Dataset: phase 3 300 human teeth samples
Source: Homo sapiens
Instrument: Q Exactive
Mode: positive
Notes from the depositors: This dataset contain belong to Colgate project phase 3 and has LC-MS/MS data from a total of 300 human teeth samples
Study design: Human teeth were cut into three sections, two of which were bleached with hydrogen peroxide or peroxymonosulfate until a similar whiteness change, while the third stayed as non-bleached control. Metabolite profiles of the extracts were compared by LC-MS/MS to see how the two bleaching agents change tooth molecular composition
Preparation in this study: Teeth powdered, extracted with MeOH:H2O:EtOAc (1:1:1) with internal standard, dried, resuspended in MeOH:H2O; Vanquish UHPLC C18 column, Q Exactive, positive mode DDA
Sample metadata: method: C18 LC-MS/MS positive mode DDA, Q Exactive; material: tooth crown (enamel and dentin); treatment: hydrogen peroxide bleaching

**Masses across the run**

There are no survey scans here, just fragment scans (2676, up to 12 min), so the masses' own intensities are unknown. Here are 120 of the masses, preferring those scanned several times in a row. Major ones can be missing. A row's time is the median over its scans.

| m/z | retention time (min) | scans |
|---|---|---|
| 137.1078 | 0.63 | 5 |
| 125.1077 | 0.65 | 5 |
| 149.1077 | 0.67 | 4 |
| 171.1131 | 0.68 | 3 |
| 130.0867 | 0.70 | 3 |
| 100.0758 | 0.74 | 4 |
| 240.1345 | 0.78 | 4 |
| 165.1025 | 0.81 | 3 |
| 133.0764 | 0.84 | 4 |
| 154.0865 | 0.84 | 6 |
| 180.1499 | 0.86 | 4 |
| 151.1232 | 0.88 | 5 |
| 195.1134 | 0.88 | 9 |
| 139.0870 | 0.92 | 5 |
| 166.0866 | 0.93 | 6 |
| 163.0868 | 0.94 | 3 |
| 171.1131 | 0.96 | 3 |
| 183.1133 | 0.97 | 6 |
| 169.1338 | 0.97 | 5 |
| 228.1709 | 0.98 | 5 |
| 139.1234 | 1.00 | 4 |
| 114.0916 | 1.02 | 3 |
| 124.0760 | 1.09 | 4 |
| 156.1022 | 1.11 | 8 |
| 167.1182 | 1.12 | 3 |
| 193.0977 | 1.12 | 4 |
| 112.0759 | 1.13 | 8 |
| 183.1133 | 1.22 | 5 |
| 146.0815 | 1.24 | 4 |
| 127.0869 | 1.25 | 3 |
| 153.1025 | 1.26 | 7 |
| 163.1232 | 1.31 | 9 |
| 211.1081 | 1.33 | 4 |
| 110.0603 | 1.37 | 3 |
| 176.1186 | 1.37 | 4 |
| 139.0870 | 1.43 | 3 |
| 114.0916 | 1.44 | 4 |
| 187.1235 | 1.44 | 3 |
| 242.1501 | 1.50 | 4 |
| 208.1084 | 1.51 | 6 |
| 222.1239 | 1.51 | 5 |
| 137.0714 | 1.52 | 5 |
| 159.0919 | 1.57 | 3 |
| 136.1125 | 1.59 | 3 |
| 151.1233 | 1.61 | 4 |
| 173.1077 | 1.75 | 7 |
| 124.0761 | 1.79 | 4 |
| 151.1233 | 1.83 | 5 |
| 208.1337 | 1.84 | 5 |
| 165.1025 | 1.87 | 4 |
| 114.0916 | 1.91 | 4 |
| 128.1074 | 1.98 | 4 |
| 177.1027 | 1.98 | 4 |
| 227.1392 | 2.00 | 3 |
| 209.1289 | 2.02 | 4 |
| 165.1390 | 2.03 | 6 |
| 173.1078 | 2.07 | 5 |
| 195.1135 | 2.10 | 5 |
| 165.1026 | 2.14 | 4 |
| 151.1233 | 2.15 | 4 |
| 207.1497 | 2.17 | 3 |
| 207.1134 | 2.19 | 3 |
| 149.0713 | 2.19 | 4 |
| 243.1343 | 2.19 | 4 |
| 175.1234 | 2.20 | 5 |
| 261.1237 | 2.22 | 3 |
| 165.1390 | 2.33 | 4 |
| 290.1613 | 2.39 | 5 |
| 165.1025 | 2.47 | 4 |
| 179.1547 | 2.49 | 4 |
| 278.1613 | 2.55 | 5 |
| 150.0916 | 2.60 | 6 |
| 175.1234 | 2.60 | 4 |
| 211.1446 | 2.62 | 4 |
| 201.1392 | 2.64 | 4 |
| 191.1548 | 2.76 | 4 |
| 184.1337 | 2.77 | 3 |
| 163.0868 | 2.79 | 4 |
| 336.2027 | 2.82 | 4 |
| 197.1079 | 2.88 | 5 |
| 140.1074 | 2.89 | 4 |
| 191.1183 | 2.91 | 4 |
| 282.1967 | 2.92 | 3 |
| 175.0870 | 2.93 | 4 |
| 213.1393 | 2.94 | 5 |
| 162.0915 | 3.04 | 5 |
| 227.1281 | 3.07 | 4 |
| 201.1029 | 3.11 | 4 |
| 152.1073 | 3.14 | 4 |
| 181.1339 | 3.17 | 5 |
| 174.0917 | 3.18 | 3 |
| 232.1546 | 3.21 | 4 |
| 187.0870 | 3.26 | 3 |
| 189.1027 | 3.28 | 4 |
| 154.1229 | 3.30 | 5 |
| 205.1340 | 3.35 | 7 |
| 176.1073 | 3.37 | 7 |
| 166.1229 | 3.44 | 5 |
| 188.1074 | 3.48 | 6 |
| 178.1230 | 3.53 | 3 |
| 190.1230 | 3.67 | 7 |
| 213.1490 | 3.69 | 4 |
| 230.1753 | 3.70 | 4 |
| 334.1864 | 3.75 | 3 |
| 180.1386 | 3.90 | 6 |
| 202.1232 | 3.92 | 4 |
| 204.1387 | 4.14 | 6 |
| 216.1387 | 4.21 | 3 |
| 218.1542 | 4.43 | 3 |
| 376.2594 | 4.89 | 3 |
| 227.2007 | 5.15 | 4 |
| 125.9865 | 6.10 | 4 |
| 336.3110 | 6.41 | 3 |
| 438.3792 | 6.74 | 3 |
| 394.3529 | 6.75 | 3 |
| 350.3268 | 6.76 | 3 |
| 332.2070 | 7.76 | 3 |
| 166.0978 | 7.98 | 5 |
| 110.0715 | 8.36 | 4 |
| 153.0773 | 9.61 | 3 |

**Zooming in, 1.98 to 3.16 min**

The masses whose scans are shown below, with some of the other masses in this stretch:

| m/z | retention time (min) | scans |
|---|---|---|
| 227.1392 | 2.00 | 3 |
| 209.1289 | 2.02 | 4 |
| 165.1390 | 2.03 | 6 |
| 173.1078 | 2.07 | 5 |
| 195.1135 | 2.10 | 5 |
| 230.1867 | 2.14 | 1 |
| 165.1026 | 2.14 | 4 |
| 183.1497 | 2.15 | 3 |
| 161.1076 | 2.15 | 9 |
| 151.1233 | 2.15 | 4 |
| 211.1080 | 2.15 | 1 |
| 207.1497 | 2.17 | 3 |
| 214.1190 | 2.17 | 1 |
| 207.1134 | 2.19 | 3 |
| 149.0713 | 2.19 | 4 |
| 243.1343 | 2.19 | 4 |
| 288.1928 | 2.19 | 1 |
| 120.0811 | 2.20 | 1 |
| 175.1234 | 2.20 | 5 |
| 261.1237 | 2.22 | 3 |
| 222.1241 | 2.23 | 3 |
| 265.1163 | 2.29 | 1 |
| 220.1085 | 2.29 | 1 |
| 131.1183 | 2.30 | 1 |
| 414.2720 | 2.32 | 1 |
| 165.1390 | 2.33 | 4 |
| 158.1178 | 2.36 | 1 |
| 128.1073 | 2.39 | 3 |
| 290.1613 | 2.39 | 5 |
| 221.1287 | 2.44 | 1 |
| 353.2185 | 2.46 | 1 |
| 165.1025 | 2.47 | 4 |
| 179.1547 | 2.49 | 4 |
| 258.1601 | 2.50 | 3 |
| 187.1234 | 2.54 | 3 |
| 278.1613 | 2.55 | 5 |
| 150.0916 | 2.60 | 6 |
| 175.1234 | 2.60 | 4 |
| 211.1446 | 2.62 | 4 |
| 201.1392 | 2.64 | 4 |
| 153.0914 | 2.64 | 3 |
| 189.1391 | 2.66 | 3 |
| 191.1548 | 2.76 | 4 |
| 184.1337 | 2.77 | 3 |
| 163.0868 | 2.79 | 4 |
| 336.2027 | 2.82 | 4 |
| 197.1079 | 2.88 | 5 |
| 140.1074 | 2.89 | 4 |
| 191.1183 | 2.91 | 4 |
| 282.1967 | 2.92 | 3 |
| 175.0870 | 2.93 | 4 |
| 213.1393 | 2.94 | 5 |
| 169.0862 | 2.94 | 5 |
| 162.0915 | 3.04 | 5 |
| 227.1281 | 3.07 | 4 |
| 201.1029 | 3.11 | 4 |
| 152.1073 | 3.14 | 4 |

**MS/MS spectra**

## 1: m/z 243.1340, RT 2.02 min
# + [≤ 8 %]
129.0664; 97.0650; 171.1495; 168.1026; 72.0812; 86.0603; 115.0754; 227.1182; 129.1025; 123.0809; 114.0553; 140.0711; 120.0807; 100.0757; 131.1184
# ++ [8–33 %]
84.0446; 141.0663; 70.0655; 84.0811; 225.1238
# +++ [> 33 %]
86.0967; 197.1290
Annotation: Likely formula C11H18N2O4 ([M+H]+, ion C11H19N2O4+). (p = 0.94). Likely class: Carboxylic acids and derivatives.
Candidates for C11H18N2O4 [M+H]+, with the chance of each: CC(C)CC1NC(=O)C(CCC(=O)O)NC1=O: 18%; other: 82%

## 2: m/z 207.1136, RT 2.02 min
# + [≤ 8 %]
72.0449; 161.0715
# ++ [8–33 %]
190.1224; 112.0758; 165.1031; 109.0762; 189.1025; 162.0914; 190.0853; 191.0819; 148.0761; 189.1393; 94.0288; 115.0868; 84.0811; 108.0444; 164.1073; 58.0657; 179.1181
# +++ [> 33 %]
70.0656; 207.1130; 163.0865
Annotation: Ion formula C11H15N2O2+; adduct and structure open. Possibly formed in the source. (p = 0.97)

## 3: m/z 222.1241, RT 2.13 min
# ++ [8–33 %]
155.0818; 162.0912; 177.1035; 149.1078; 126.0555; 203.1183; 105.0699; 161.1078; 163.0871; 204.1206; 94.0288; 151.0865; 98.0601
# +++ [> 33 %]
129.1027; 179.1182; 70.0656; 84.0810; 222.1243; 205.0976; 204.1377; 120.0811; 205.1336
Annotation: Likely formula C11H15N3O2 ([M+H]+, ion C11H16N3O2+). (p = 0.93)

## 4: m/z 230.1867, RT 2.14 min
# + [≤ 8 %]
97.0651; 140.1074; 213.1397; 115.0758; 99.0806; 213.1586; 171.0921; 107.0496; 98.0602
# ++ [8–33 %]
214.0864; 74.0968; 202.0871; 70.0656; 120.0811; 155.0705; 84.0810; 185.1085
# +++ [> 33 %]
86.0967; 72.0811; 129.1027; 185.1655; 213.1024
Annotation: Peaks explained: 185.1655 C10H21N2O+, 129.1027 C6H13N2O+, 86.0967 C5H12N+, 72.0811 C4H10N+. Likely formula C11H23N3O2 ([M+H]+, ion C11H24N3O2+). (p = 0.94) Likely class: Carboxylic acids and derivatives.

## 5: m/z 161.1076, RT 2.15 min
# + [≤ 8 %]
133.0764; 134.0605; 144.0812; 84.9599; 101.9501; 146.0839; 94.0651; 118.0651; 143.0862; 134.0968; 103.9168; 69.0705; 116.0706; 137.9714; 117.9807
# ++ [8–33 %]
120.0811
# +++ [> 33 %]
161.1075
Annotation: Fragments: 144.0812 C10H10N+, 133.0764 C8H9N2+, 120.0811 C8H10N+, 94.0651 C6H8N+. Ion formula C10H13N2+; adduct and structure open. (p = 0.99)

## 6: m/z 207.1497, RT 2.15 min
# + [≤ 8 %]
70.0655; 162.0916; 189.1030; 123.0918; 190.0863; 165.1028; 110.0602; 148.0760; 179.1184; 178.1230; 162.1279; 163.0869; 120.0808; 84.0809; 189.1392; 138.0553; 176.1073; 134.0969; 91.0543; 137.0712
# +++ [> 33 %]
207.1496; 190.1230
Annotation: Ion formula C12H19N2O+; adduct and structure open. (p = 0.99)

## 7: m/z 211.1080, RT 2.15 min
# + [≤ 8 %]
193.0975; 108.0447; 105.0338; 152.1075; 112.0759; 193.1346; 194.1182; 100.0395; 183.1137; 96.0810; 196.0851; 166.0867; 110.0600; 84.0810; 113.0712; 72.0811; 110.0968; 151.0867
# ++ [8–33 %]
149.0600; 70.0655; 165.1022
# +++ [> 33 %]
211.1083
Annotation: Fragments: 149.0600 C9H9O2+, 70.0655 C4H8N+. Ion formula probably C10H15N2O3+. (p = 0.88)

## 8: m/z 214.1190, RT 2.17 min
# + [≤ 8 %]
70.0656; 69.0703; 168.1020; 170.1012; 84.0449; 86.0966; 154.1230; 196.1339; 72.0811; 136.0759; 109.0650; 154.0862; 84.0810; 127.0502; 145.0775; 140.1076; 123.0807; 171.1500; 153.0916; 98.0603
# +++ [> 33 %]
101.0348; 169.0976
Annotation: Likely formula C9H15N3O3 ([M+H]+, ion C9H16N3O3+). (p = 0.91) Likely class: Carboxylic acids and derivatives.

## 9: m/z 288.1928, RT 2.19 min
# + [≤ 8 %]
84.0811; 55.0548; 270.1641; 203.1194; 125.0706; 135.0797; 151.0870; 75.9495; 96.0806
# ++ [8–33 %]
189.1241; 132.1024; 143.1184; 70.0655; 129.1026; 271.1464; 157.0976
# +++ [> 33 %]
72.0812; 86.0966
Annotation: Assigned ions: 189.1241 C8H17N2O3+, 86.0966 C5H12N+, 72.0812 C4H10N+. Likely formula C13H25N3O4 ([M+H]+, ion C13H26N3O4+). (p = 0.98). Likely class: Polypeptides.
Candidates for C13H25N3O4 [M+H]+, with the chance of each: Val-Gly-Ile, CCC(C)C(NC(=O)CNC(=O)C(N)C(C)C)C(=O)O: 36%; Val-Gly-Leu, CC(C)CC(NC(=O)CNC(=O)C(N)C(C)C)C(=O)O: 9%; other: 55%

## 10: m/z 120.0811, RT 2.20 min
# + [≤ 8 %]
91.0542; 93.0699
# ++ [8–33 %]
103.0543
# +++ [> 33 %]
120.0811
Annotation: Ion formula C8H10N+; adduct and structure open. (p = 1.00)

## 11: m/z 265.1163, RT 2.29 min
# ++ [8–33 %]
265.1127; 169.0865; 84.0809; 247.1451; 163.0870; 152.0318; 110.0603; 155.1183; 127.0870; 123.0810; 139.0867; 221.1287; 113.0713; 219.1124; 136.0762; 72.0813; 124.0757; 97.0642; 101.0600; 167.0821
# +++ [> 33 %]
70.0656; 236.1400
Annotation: Ion formula C11H18N2NaO4+; adduct and structure open. This ion alone may not settle the call. (p = 0.96)

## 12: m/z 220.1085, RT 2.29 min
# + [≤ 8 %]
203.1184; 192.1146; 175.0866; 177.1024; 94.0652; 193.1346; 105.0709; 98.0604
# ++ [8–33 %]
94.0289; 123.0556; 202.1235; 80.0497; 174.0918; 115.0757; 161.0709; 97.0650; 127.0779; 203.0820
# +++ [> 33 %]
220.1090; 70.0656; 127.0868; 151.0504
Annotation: Fragment formulas: 151.0504 C7H7N2O2+, 127.0868 C6H11N2O+, 94.0289 C5H4NO+, 70.0656 C4H8N+. Likely formula C11H13N3O2 ([M+H]+, ion C11H14N3O2+). (p = 0.84). Likely class: Carboxylic acids and derivatives.
Candidates for C11H13N3O2 [M+H]+, with the chance of each: O=C(c1ccc[nH]1)N1CC(=O)N(C2CC2)C1 (in silico): 13%; other: 87%

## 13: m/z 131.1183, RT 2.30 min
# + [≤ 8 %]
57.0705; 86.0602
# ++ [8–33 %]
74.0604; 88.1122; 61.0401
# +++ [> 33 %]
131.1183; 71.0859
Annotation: Likely formula C6H14N2O ([M+H]+, ion C6H15N2O+). (p = 0.98). Likely class: Organic carbonic acids and derivatives.
Candidates for C6H14N2O [M+H]+, with the chance of each: pentylurea, CCCCCNC(N)=O: 21%; 3-methylbutylurea, CC(C)CCNC(N)=O: 4%; other: 75%

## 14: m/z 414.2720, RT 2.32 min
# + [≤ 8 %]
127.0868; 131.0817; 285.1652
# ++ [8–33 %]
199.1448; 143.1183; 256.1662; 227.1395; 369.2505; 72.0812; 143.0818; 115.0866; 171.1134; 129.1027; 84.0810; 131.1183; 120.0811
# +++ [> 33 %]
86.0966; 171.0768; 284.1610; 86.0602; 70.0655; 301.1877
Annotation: Assigned product ions: 284.1610 C13H22N3O4+, 171.0768 C7H11N2O3+, 86.0966 C5H12N+. Likely formula C19H35N5O5 ([M+H]+, ion C19H36N5O5+). (p = 0.98)

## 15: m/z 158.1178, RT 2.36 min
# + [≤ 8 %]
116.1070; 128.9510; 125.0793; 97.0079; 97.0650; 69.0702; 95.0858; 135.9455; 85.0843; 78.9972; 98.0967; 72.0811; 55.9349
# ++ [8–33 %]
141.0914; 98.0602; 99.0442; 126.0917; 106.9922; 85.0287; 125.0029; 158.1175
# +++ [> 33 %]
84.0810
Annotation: Peaks explained: 141.0914 C8H13O2+, 126.0917 C7H12NO+, 99.0442 C5H7O2+, 98.0602 C5H8NO+, 85.0287 C4H5O2+, 84.0810 C5H10N+. Ion formula C8H16NO2+; adduct and structure open. (p = 0.99)

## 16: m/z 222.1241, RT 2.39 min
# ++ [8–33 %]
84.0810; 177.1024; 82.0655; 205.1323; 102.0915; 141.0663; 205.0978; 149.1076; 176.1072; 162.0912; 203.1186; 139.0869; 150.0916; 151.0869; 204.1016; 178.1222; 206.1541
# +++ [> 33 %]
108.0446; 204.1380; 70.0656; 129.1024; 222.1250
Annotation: Precursor loses NH3 to 205.0978, CH3NO to 177.1024. Likely formula C11H15N3O2 ([M+H]+, ion C11H16N3O2+). (p = 0.85)

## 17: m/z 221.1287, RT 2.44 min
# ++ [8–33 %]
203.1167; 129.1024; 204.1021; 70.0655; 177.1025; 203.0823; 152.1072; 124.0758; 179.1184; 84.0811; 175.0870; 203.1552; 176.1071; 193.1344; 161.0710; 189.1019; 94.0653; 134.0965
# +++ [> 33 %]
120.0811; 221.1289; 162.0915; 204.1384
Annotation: Assigned ions: 162.0915 C10H12NO+, 129.1024 C6H13N2O+, 120.0811 C8H10N+. Likely formula C12H16N2O2 ([M+H]+, ion C12H17N2O2+). (p = 0.94)

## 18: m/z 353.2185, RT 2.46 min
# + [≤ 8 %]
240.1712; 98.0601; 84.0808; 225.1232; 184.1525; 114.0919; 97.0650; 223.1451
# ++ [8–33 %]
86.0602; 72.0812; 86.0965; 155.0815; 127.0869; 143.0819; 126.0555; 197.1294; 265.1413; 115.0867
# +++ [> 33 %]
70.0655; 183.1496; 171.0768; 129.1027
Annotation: Likely formula C17H28N4O4 ([M+H]+, ion C17H29N4O4+). (p = 0.99) Likely class: Carboxylic acids and derivatives.

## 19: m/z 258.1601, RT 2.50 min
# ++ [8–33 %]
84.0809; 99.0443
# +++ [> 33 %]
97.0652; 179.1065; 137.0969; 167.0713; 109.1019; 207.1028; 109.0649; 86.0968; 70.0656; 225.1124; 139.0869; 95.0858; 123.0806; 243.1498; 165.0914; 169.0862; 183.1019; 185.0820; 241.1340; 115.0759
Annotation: Precursor loses NH3 to 241.1340. Ion formula probably C15H20N3O+. This ion alone may not settle the call. (p = 0.69)

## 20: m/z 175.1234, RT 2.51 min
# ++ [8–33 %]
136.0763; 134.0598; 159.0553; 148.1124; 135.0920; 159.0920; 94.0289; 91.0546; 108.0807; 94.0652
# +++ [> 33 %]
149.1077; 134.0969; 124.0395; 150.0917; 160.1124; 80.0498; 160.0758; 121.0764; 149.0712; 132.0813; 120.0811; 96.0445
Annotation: Fragment formulas: 149.1077 C9H13N2+, 134.0969 C9H12N+, 132.0813 C9H10N+, 121.0764 C7H9N2+, 120.0811 C8H10N+, 80.0498 C5H6N+. Ion formula C11H15N2+; adduct and structure open. (p = 0.91)

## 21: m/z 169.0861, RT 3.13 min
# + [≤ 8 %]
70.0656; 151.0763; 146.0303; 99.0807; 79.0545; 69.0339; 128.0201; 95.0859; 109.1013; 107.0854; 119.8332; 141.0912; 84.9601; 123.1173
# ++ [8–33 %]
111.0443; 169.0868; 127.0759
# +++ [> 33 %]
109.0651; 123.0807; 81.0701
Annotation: Ion formula C9H13O3+; adduct and structure open. (p = 1.00)

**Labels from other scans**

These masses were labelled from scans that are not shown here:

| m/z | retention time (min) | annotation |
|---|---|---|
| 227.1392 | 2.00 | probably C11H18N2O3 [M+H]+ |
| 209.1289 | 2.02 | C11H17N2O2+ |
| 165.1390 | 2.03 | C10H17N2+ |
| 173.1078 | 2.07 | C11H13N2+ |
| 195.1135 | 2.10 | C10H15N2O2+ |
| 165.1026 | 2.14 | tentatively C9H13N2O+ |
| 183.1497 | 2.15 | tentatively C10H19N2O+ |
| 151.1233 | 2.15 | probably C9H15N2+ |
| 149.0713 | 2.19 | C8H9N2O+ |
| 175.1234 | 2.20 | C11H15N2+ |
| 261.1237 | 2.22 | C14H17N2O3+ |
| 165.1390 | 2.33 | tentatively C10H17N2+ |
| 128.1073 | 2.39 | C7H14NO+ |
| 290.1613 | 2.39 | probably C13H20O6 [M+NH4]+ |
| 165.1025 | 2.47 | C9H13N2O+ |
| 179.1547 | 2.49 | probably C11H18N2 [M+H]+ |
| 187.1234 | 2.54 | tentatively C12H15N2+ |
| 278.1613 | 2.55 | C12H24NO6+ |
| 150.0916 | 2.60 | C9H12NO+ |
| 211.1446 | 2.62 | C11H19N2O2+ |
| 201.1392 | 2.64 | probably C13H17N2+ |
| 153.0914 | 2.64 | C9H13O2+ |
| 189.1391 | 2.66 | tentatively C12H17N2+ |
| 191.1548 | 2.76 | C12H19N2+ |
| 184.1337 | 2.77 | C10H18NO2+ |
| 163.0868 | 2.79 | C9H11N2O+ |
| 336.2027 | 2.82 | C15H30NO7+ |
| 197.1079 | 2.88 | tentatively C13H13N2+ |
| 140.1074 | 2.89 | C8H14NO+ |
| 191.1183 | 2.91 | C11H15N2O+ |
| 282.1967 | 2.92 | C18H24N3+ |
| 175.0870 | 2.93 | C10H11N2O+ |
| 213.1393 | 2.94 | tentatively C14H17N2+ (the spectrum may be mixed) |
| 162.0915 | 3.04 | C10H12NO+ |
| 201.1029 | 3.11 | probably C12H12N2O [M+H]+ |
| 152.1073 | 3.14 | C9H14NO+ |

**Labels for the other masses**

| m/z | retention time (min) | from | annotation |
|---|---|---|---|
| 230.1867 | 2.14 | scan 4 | probably C11H23N3O2 [M+H]+ |
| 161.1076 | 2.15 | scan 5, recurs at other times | C10H13N2+ (perhaps background, or a peak's tail) |
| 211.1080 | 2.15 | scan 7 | tentatively C10H15N2O3+ |
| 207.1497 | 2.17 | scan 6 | C12H19N2O+ |
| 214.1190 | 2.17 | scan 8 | probably C9H15N3O3 [M+H]+ |
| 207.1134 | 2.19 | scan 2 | C11H15N2O2+ |
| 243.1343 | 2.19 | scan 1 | probably C11H18N2O4 [M+H]+ |
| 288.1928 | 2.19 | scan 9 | probably C13H25N3O4 [M+H]+ |
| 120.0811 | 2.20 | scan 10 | C8H10N+ |
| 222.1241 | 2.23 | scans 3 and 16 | probably C11H15N3O2 [M+H]+ |
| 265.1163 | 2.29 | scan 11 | probably C11H18N2NaO4+ |
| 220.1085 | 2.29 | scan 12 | probably C11H13N3O2 [M+H]+ |
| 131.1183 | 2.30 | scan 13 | probably C6H14N2O [M+H]+ |
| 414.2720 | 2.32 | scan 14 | probably C19H35N5O5 [M+H]+ |
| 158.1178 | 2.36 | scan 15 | C8H16NO2+ |
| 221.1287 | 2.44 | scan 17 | probably C12H16N2O2 [M+H]+ |
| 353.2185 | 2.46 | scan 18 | probably C17H28N4O4 [M+H]+ |
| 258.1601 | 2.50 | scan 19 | tentatively C15H20N3O+ |
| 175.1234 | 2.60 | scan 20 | C11H15N2+ |
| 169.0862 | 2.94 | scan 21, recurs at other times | C9H13O3+ (perhaps background, or a peak's tail) |
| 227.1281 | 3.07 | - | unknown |